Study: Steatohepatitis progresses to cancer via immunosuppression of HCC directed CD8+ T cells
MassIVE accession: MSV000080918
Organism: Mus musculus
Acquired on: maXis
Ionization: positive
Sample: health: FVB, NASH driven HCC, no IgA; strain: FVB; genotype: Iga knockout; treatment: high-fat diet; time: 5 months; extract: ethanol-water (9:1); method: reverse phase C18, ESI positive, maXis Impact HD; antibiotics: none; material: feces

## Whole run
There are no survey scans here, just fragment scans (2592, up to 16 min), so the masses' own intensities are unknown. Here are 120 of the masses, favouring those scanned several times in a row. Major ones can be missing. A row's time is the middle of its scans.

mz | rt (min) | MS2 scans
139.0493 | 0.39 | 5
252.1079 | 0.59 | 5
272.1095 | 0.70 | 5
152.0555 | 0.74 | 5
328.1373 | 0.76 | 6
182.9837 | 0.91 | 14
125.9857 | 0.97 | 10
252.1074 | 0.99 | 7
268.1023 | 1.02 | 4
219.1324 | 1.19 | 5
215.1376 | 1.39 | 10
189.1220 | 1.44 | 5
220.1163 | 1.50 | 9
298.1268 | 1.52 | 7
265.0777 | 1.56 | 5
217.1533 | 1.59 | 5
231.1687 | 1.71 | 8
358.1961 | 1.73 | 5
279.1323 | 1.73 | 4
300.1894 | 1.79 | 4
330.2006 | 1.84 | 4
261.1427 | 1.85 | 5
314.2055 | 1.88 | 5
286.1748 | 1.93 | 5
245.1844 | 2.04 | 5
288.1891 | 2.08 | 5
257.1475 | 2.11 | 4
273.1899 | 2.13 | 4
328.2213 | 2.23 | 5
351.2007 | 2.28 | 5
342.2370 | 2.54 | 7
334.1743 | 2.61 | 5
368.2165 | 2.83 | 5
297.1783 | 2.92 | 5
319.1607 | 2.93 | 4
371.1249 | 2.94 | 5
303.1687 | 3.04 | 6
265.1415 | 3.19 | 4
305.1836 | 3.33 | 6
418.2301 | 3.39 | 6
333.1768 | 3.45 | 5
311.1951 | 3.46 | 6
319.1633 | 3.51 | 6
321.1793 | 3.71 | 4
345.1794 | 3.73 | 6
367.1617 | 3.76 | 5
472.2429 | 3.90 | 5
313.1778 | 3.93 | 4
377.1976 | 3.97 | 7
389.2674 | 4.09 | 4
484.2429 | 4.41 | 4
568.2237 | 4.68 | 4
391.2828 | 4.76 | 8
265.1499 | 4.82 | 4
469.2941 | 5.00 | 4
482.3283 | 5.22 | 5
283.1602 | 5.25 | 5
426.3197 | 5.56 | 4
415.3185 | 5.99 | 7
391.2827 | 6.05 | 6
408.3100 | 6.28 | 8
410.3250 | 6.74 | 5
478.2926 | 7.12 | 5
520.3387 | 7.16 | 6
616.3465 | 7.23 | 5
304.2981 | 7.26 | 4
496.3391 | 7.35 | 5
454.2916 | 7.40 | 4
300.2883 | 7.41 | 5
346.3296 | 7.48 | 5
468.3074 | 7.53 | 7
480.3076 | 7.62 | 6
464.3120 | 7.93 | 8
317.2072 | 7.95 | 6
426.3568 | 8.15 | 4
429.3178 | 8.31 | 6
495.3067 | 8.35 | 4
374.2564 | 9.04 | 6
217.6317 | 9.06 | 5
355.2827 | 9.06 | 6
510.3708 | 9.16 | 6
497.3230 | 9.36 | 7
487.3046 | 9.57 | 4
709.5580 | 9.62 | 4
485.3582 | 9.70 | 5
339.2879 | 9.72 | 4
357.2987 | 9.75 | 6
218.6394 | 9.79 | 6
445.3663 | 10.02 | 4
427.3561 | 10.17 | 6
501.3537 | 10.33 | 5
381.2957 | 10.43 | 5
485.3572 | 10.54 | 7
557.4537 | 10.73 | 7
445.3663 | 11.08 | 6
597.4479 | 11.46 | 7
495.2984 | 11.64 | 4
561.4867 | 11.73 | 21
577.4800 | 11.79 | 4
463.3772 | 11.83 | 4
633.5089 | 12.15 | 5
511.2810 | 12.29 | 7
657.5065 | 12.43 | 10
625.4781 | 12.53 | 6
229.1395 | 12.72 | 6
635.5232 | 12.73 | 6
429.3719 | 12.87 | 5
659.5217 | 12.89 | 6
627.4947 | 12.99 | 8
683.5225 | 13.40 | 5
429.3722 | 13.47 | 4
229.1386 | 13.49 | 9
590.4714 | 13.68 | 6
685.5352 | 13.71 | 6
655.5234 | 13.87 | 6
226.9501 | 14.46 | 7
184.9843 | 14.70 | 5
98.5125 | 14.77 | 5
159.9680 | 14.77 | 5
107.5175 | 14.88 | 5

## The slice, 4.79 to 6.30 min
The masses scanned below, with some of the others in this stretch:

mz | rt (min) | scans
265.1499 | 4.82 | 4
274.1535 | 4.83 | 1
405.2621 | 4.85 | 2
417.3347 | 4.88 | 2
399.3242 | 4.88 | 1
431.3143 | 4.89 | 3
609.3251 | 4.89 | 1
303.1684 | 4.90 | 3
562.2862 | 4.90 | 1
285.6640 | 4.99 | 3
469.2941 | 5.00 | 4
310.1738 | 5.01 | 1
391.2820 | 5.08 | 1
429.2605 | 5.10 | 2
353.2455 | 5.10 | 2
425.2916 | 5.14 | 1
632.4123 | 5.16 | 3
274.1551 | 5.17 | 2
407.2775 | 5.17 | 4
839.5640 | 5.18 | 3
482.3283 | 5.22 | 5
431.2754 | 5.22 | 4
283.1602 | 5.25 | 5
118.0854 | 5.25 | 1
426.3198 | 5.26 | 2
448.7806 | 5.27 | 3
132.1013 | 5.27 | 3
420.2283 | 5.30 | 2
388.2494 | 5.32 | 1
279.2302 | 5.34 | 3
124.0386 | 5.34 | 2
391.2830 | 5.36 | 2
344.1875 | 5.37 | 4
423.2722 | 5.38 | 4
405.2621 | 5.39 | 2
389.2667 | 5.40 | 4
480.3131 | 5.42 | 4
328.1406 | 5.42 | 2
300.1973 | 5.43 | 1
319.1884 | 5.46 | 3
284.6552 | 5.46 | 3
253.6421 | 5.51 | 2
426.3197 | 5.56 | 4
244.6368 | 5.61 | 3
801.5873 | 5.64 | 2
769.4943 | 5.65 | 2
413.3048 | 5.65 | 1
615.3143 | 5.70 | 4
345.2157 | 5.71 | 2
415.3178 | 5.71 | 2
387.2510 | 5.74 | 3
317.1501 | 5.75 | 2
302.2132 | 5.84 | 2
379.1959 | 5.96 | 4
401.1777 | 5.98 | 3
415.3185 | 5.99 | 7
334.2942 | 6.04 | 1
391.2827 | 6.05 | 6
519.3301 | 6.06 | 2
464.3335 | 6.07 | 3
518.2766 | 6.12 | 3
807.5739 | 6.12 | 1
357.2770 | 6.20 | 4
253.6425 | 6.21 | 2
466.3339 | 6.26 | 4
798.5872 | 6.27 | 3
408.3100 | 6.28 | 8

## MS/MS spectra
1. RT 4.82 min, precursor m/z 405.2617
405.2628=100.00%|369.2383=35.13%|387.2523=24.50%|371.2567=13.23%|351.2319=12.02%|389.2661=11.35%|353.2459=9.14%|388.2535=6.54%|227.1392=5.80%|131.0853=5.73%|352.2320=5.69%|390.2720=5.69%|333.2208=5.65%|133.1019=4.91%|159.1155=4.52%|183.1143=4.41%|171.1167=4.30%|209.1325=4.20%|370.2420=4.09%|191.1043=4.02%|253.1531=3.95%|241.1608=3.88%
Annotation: Likely formula C24H36O5 ([M+H]+, ion C24H37O5+). (p = 0.72).
Possible structures for C24H36O5 [M+H]+ (probability): 3alpha-Hydroxy-1,7-dioxo-5beta-cholan-24-oic Acid, CC(CCC(=O)O)C1CCC2C3C(=O)CC4CC(O)CC(=O)C4(C)C3CCC12C 0.05; CC(CCC(=O)O)C1CCC2C3C(=O)C(O)C4CC(=O)CCC4(C)C3CCC12C 0.05; other 0.90
Fragment ions: m/z 131.0853 C10H11+; m/z 133.1019 C10H13+; m/z 159.1155 C12H15+; m/z 171.1167 C13H15+; m/z 183.1143 C14H15+; m/z 191.1043 C12H15O2+; m/z 209.1325 C16H17+; m/z 333.2208 C24H29O+; m/z 351.2319 C24H31O2+ (3 H2O lost); m/z 369.2383 C24H33O3+ (2 H2O lost); m/z 387.2523 C24H35O4+ (H2O lost); m/z 405.2628 C24H37O5+ precursor

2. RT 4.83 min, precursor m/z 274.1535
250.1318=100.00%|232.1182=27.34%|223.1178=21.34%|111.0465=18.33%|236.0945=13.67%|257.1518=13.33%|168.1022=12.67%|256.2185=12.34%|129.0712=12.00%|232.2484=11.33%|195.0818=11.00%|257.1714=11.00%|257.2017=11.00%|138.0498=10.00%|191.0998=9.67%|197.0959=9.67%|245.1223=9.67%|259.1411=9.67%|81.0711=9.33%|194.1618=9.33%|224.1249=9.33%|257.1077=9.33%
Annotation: Small ions: 81.0711 C6H9+. No confident formula. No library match.

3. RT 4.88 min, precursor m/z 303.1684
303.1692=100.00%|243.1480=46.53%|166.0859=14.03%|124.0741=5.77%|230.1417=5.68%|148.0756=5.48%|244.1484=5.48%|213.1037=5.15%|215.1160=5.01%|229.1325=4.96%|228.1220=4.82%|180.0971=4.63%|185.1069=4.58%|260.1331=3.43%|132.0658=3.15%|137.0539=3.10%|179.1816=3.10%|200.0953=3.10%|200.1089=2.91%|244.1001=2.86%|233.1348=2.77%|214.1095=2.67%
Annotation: Tentatively CCC1=C(C)C(=O)NC1=Cc1[nH]c(C)c(CCC(=O)O)c1C or a related isomer (C17H22N2O3, [M+H]+). (p = 0.51).
Possible structures for C17H22N2O3 [M+H]+ (probability): CCC1=C(C)C(=O)NC1=Cc1[nH]c(C)c(CCC(=O)O)c1C 0.19; CCC1=C(CC)C(=Cc2[nH]cc(CCC(=O)O)c2C)NC1=O 0.04; CCC1=C(C)C(=O)NC1=Cc1cc(C)c(CCCC(=O)O)[nH]1 0.03; other 0.74
Fragment ions: m/z 124.0741 C7H10NO+; m/z 132.0658 C5H10NO3+; m/z 148.0756 C9H10NO+; m/z 166.0859 C9H12NO2+; m/z 185.1069 C12H13N2+; m/z 215.1160 C13H15N2O+ (C4H8O2 lost); m/z 229.1325 C14H17N2O+ (C3H6O2 lost); m/z 243.1480 C15H19N2O+ (C2H4O2 lost); m/z 303.1692 C17H23N2O3+ precursor

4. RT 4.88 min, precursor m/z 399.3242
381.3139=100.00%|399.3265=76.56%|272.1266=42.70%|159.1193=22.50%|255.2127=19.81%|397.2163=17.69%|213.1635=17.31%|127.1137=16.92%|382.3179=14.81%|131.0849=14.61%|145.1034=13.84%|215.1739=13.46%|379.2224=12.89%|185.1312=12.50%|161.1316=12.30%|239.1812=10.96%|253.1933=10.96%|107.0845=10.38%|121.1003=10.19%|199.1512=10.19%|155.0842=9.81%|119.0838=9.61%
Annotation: Best ion formula, uncertain: C27H43O2+.

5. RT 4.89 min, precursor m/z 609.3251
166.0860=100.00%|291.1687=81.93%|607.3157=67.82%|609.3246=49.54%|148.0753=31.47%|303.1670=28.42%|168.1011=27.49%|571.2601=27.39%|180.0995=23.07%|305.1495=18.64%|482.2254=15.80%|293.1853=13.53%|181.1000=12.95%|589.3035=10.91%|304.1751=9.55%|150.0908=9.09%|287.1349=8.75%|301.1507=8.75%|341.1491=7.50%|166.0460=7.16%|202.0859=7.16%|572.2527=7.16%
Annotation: Likely formula C33H44N4O7 ([M+H]+, ion C33H45N4O7+). A better scan would help confirm this. (p = 0.78).
Possible structures for C33H44N4O7 [M+H]+ (probability): CCC1=C(C)C(Cc2[nH]c(Cc3[nH]c(CC4NC(=O)C(C)=C4CCO)c(C)c3CCC(=O)O)c(CCC(=O)O)c2C)NC1=O 0.22; CC=C1C(=O)NC(Cc2[nH]c(Cc3[nH]c(=CC4NC(=O)C(C)C4CC)c(=CO)c3CCC(=O)O)c(CCC(=O)O)c2C)C1C 0.03; CCC1C(=O)NC(Cc2[nH]c(Cc3[nH]c(C=C4NC(=O)C(C)C4CC)c(C)c3CCC(=O)O)c(CCC(=O)O)c2C)C1=CO 0.03; other 0.72
Fragment ions: m/z 148.0753 C9H10NO+; m/z 150.0908 C9H12NO+; m/z 166.0460 C3H8N3O5+; m/z 166.0860 C9H12NO2+; m/z 168.1011 C9H14NO2+; m/z 181.1000 C14H13+; m/z 202.0859 C12H12NO2+; m/z 291.1687 C16H23N2O3+; m/z 293.1853 C16H25N2O3+; m/z 304.1751 C14H26NO6+; m/z 609.3246 C33H45N4O7+ precursor

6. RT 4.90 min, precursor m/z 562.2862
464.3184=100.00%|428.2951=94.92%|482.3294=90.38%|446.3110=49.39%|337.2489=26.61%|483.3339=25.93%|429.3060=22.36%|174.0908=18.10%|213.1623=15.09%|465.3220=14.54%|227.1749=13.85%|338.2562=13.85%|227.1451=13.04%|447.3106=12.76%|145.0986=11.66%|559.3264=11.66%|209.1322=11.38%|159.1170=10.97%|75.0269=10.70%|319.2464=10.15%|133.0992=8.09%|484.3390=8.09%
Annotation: Best ion formula, uncertain: C27H48NO7S2+. (p = 0.51).
Fragment ions: m/z 75.0269 C3H7S+; m/z 133.0992 C10H13+; m/z 159.1170 C12H15+; m/z 174.0908 C11H12NO+; m/z 209.1322 C16H17+; m/z 213.1623 C16H21+; m/z 227.1451 C13H23OS+; m/z 337.2489 C24H33O+; m/z 464.3184 C27H46NO3S+ (H2O4S lost); m/z 482.3294 C27H48NO4S+ (SO3 lost)

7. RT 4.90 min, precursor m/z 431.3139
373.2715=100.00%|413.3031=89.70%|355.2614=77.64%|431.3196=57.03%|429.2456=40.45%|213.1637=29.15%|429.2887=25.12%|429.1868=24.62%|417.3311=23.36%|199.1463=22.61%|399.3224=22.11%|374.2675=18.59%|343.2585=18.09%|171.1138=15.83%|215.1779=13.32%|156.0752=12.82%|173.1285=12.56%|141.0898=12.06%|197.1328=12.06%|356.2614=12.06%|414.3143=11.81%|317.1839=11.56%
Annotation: Precursor loses H2O to 413.3031. Formula candidates: C22H43N2O6+, score 0.29; C25H44NaO4+, score 0.12. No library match.

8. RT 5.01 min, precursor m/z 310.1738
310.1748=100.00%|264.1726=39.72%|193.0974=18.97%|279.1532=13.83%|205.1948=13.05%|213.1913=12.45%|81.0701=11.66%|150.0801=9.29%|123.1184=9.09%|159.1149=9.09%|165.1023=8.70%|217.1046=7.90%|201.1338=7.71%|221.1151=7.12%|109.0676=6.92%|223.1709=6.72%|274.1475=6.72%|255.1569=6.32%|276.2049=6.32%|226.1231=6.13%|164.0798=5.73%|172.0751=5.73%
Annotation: Best ion formula, uncertain: C15H24N3O4+. A better scan would help confirm this.

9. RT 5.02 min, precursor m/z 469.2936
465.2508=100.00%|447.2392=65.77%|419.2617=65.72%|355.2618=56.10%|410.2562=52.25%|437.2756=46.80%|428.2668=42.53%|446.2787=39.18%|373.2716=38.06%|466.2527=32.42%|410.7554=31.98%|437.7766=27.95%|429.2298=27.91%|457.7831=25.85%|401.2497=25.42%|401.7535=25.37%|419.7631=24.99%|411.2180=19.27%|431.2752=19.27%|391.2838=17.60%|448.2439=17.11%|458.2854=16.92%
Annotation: Best ion formula, uncertain: C27H42NaO5+. This ion alone may not settle the call. Some main peaks are unassigned, so the spectrum may be mixed.

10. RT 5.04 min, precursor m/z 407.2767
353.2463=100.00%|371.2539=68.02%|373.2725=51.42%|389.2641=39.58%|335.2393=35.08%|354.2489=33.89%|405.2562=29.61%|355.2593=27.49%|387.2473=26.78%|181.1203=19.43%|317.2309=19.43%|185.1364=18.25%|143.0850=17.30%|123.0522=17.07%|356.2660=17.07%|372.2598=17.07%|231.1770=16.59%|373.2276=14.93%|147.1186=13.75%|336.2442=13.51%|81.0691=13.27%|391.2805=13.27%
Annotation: Ion formula C24H39O5+; adduct and structure open.

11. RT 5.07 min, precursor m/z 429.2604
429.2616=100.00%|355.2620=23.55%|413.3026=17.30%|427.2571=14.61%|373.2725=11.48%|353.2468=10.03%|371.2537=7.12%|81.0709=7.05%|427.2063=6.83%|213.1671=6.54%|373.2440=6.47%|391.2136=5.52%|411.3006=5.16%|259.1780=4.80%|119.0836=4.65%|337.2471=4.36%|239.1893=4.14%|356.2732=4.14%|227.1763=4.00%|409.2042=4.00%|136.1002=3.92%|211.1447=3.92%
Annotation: Best ion formula, uncertain: C24H38NaO5+.

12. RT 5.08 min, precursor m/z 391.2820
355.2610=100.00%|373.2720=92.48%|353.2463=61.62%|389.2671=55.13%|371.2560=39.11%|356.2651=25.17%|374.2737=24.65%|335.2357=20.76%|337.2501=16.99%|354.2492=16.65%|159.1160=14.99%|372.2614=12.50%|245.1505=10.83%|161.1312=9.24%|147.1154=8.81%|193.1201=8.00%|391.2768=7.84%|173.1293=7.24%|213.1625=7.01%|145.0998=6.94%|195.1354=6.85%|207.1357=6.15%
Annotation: Ion formula C24H39O4+; adduct and structure open.

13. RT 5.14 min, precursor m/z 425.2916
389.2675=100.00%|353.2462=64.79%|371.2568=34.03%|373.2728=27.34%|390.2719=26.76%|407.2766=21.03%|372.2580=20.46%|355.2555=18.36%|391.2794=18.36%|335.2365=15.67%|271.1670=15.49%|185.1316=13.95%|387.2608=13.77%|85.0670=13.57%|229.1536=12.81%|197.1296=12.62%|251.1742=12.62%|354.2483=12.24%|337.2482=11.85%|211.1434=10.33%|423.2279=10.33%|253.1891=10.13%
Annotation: Likely formula C24H40O6 ([M+H]+, ion C24H41O6+). (p = 0.71).
Possible structures for C24H40O6 [M+H]+ (probability): CC(CCC(=O)O)C1CCC2C3C(O)C(O)C4CC(O)CCC4(C)C3CC(O)C12C 0.10; CC(CCC(=O)O)C1CCC2C3C(O)CC4(O)CC(O)CCC4(C)C3CC(O)C12C 0.05; CC(CCC(=O)O)C1CCC2C3C(O)C(O)C4CC(O)C(O)CC4(C)C3CCC12C 0.04; other 0.81
Fragment ions: m/z 185.1316 C14H17+; m/z 197.1296 C15H17+; m/z 335.2365 C24H31O+; m/z 353.2462 C24H33O2+; m/z 371.2568 C24H35O3+ (3 H2O lost); m/z 389.2675 C24H37O4+ (2 H2O lost); m/z 407.2766 C24H39O5+ (H2O lost)

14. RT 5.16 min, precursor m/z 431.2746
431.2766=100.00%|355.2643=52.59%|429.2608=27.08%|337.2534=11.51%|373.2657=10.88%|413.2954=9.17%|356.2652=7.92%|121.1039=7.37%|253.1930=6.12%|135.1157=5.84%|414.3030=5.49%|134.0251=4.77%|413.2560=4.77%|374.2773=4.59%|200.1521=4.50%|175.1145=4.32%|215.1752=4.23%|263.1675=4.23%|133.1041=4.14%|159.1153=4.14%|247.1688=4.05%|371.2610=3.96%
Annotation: Best ion formula, uncertain: C24H40NaO5+. (p = 0.59).
Fragment ions: m/z 135.1157 C10H15+; m/z 247.1688 C16H23O2+; m/z 337.2534 C24H33O+; m/z 355.2643 C24H35O2+; m/z 373.2657 C22H38NaO3+ (C2H2O2 lost); m/z 431.2766 C24H40NaO5+ precursor

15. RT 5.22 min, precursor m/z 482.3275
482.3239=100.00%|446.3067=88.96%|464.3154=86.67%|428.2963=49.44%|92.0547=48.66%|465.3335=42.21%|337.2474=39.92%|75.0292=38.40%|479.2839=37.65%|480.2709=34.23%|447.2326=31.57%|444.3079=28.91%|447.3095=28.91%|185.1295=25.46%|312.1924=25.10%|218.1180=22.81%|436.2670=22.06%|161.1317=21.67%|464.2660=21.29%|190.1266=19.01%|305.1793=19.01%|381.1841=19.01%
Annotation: Ion formula C27H48NO4S+; adduct and structure open. A better scan would help confirm this.

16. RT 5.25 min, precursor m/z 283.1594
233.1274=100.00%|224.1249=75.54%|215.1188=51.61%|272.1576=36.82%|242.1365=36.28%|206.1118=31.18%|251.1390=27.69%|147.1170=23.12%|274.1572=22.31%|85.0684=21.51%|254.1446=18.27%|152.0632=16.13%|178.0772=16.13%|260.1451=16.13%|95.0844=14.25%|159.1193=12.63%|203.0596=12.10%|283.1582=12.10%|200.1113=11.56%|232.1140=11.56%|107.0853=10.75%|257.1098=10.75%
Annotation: Best ion formula, uncertain: C12H24N2NaO4+. A better scan would help confirm this.

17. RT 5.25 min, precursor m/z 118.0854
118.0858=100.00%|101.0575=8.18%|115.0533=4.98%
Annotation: Best ion formula, uncertain: C5H12NO2+. A better scan would help confirm this. (p = 0.88).
Fragment ions: m/z 101.0575 C5H9O2+ (NH3 lost); m/z 118.0858 C5H12NO2+ precursor

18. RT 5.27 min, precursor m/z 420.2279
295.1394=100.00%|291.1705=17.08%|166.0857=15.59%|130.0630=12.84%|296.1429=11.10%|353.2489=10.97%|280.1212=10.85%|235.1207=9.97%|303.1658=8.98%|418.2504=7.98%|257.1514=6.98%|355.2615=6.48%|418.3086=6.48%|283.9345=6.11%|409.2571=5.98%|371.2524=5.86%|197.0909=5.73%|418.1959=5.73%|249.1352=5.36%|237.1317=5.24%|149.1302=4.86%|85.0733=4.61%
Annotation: Best ion formula, uncertain: C25H30N3O3+. A better scan would help confirm this. Some main peaks are unassigned, so the spectrum may be mixed.

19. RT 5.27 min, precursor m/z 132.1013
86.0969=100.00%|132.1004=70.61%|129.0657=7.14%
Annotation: Likely formula C6H13NO2 ([M+H]+, ion C6H14NO2+). A better scan would help confirm this. (p = 0.92).
Possible structures for C6H13NO2 [M+H]+ (probability): 2-(propylamino)propanoic acid, CCCNC(C)C(=O)O 0.09; Leucine, CC(C)CC(N)C(=O)O 0.08; other 0.83
Fragment ions: m/z 86.0969 C5H12N+ (CH2O2 lost); m/z 132.1004 C6H14NO2+ precursor

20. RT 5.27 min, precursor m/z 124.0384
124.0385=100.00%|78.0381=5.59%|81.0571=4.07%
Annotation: Ion formula C6H6NO2+; adduct and structure open. A better scan would help confirm this.

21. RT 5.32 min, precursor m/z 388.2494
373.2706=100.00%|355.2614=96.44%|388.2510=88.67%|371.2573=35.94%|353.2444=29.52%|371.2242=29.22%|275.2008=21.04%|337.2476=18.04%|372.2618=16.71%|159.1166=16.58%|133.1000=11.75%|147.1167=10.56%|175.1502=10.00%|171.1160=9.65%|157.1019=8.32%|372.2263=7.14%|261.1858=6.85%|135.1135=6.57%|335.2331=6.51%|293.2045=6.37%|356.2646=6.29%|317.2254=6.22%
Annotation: Precursor loses NH3 to 371.2242. Small ions: 159.1166 C12H15+, 147.1167 C11H15+. No confident formula. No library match.

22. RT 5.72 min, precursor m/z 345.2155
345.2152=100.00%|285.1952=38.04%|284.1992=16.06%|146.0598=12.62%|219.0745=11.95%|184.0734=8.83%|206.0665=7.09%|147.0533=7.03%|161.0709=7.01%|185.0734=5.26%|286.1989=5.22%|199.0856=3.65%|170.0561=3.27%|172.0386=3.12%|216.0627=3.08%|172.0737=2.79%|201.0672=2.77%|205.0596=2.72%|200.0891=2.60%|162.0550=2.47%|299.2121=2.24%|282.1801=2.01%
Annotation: Likely formula C20H28N2O3 ([M+H]+, ion C20H29N2O3+). (p = 0.84).
Fragment ions: m/z 146.0598 C9H8NO+; m/z 147.0533 C8H7N2O+; m/z 161.0709 C9H9N2O+; m/z 162.0550 C9H8NO2+; m/z 172.0386 C10H6NO2+; m/z 172.0737 C11H10NO+; m/z 199.0856 C12H11N2O+; m/z 205.0596 C10H9N2O3+; m/z 216.0627 C12H10NO3+; m/z 219.0745 C11H11N2O3+; m/z 284.1992 C19H26NO+ (CH3NO2 lost); m/z 285.1952 C18H25N2O+ (C2H4O2 lost); m/z 299.2121 C19H27N2O+ (CH2O2 lost); m/z 345.2152 C20H29N2O3+ precursor

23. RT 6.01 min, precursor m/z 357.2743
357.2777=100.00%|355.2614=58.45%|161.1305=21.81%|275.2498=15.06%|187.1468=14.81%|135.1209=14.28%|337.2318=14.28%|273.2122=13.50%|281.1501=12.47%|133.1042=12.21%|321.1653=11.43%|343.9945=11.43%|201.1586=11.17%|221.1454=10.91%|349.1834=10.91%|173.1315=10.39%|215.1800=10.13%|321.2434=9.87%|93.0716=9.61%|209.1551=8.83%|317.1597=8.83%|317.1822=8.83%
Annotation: Formula candidates: C19H37N2O4+, score 0.63. Top candidate: [M+H]+ of C19H36N2O4. Assuming C19H37N2O4+: assigned product ions: 275.2498 C18H31N2+, 215.1800 C16H23+, 201.1586 C10H21N2O2+, 187.1468 C14H19+, 173.1315 C13H17+, 161.1305 C12H17+. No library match.

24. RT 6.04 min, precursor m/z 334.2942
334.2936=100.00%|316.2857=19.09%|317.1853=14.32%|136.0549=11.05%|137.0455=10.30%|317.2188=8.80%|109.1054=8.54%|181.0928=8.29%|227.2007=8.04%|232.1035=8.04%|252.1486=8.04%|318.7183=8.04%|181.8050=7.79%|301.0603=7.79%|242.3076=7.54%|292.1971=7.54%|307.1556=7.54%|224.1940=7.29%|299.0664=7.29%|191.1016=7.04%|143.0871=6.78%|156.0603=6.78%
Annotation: Best ion formula, uncertain: C18H40NO4+. A better scan would help confirm this.

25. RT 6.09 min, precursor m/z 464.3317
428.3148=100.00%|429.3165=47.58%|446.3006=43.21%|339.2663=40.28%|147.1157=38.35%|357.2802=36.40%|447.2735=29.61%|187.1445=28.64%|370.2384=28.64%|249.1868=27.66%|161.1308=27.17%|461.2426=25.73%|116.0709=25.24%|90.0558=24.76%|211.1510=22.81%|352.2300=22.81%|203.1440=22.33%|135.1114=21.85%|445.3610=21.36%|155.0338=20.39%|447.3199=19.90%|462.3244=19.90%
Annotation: Ion formula C27H46NO5+; adduct and structure open. A better scan would help confirm this.

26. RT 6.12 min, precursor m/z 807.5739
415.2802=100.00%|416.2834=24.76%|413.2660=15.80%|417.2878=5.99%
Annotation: Ion formula C48H80NaO8+; adduct and structure open. (p = 1.00)

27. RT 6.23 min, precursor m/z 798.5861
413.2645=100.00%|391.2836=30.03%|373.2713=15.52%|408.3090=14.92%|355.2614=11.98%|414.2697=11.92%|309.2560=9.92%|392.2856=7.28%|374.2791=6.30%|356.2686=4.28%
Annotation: Best ion formula, uncertain: C48H80NO8+. This ion alone may not settle the call. (p = 0.86).
Fragment ions: m/z 309.2560 C23H33+; m/z 355.2614 C24H35O2+; m/z 373.2713 C24H37O3+; m/z 391.2836 C24H39O4+; m/z 408.3090 C24H42NO4+; m/z 413.2645 C26H37O4+

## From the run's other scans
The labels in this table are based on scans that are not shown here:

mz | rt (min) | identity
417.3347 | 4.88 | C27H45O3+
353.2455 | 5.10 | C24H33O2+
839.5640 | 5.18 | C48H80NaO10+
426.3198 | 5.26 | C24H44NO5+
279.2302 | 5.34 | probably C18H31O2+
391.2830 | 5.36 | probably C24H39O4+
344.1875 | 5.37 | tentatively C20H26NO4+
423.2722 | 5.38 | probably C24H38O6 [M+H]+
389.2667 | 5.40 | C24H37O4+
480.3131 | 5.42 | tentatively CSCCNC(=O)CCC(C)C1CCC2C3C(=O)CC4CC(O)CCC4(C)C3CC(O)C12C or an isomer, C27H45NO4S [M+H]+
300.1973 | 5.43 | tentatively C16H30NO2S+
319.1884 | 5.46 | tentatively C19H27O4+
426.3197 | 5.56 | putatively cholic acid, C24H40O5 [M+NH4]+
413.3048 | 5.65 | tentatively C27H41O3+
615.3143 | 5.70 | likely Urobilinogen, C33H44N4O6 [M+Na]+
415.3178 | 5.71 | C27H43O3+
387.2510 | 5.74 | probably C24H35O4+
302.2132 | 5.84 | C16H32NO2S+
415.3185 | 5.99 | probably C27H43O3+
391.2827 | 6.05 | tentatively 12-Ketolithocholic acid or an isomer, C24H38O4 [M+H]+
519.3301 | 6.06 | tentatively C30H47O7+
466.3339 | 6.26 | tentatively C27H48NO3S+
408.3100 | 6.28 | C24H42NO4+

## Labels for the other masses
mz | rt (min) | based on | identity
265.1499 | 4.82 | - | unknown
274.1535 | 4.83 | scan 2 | unknown
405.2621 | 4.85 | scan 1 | probably C24H36O5 [M+H]+
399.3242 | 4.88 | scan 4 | tentatively C27H43O2+
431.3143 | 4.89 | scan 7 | unknown
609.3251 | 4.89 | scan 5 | probably C33H44N4O7 [M+H]+
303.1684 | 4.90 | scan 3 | tentatively CCC1=C(C)C(=O)NC1=Cc1[nH]c(C)c(CCC(=O)O)c1C or an isomer, C17H22N2O3 [M+H]+
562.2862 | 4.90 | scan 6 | tentatively C27H48NO7S2+
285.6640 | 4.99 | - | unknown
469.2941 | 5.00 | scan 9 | tentatively C27H42NaO5+ (the spectrum may be mixed)
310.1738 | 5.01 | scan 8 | tentatively C15H24N3O4+
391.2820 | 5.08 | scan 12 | probably C24H39O4+
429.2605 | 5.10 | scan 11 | tentatively C24H38NaO5+
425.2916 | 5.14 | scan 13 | probably C24H40O6 [M+H]+
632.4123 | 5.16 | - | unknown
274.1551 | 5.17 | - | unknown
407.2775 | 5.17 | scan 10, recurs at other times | probably C24H39O5+ (perhaps background, or a peak's tail)
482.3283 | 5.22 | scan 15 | probably C27H48NO4S+
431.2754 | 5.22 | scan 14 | tentatively C24H40NaO5+
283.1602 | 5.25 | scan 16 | tentatively C12H24N2NaO4+
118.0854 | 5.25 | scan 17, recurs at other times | tentatively C5H12NO2+ (perhaps background, or a peak's tail)
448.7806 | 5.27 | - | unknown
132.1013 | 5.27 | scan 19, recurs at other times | probably C6H13NO2 [M+H]+ (perhaps background, or a peak's tail)
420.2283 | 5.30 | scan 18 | tentatively C25H30N3O3+ (the spectrum may be mixed)
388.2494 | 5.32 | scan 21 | unknown
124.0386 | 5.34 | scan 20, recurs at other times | probably C6H6NO2+ (perhaps background, or a peak's tail)
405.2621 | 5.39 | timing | probably [M+H-H2O]+ of the molecule that gives 423.2722 (C24H38O6)
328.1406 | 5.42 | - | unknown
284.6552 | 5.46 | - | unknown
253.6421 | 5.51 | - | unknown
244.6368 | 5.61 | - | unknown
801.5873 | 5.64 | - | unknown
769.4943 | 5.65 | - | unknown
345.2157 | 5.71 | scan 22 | probably C20H28N2O3 [M+H]+
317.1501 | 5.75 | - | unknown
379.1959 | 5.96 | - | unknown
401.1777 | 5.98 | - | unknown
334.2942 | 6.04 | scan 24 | tentatively C18H40NO4+
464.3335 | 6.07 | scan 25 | probably C27H46NO5+
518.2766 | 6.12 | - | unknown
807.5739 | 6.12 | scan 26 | C48H80NaO8+
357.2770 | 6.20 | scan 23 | unknown
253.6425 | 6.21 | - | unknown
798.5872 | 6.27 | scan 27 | tentatively C48H80NO8+

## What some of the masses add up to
- At 5.38 min, 2 masses probably come from one molecule, C24H38O6: 423.2722 [M+H]+ and 405.2621 [M+H-H2O]+.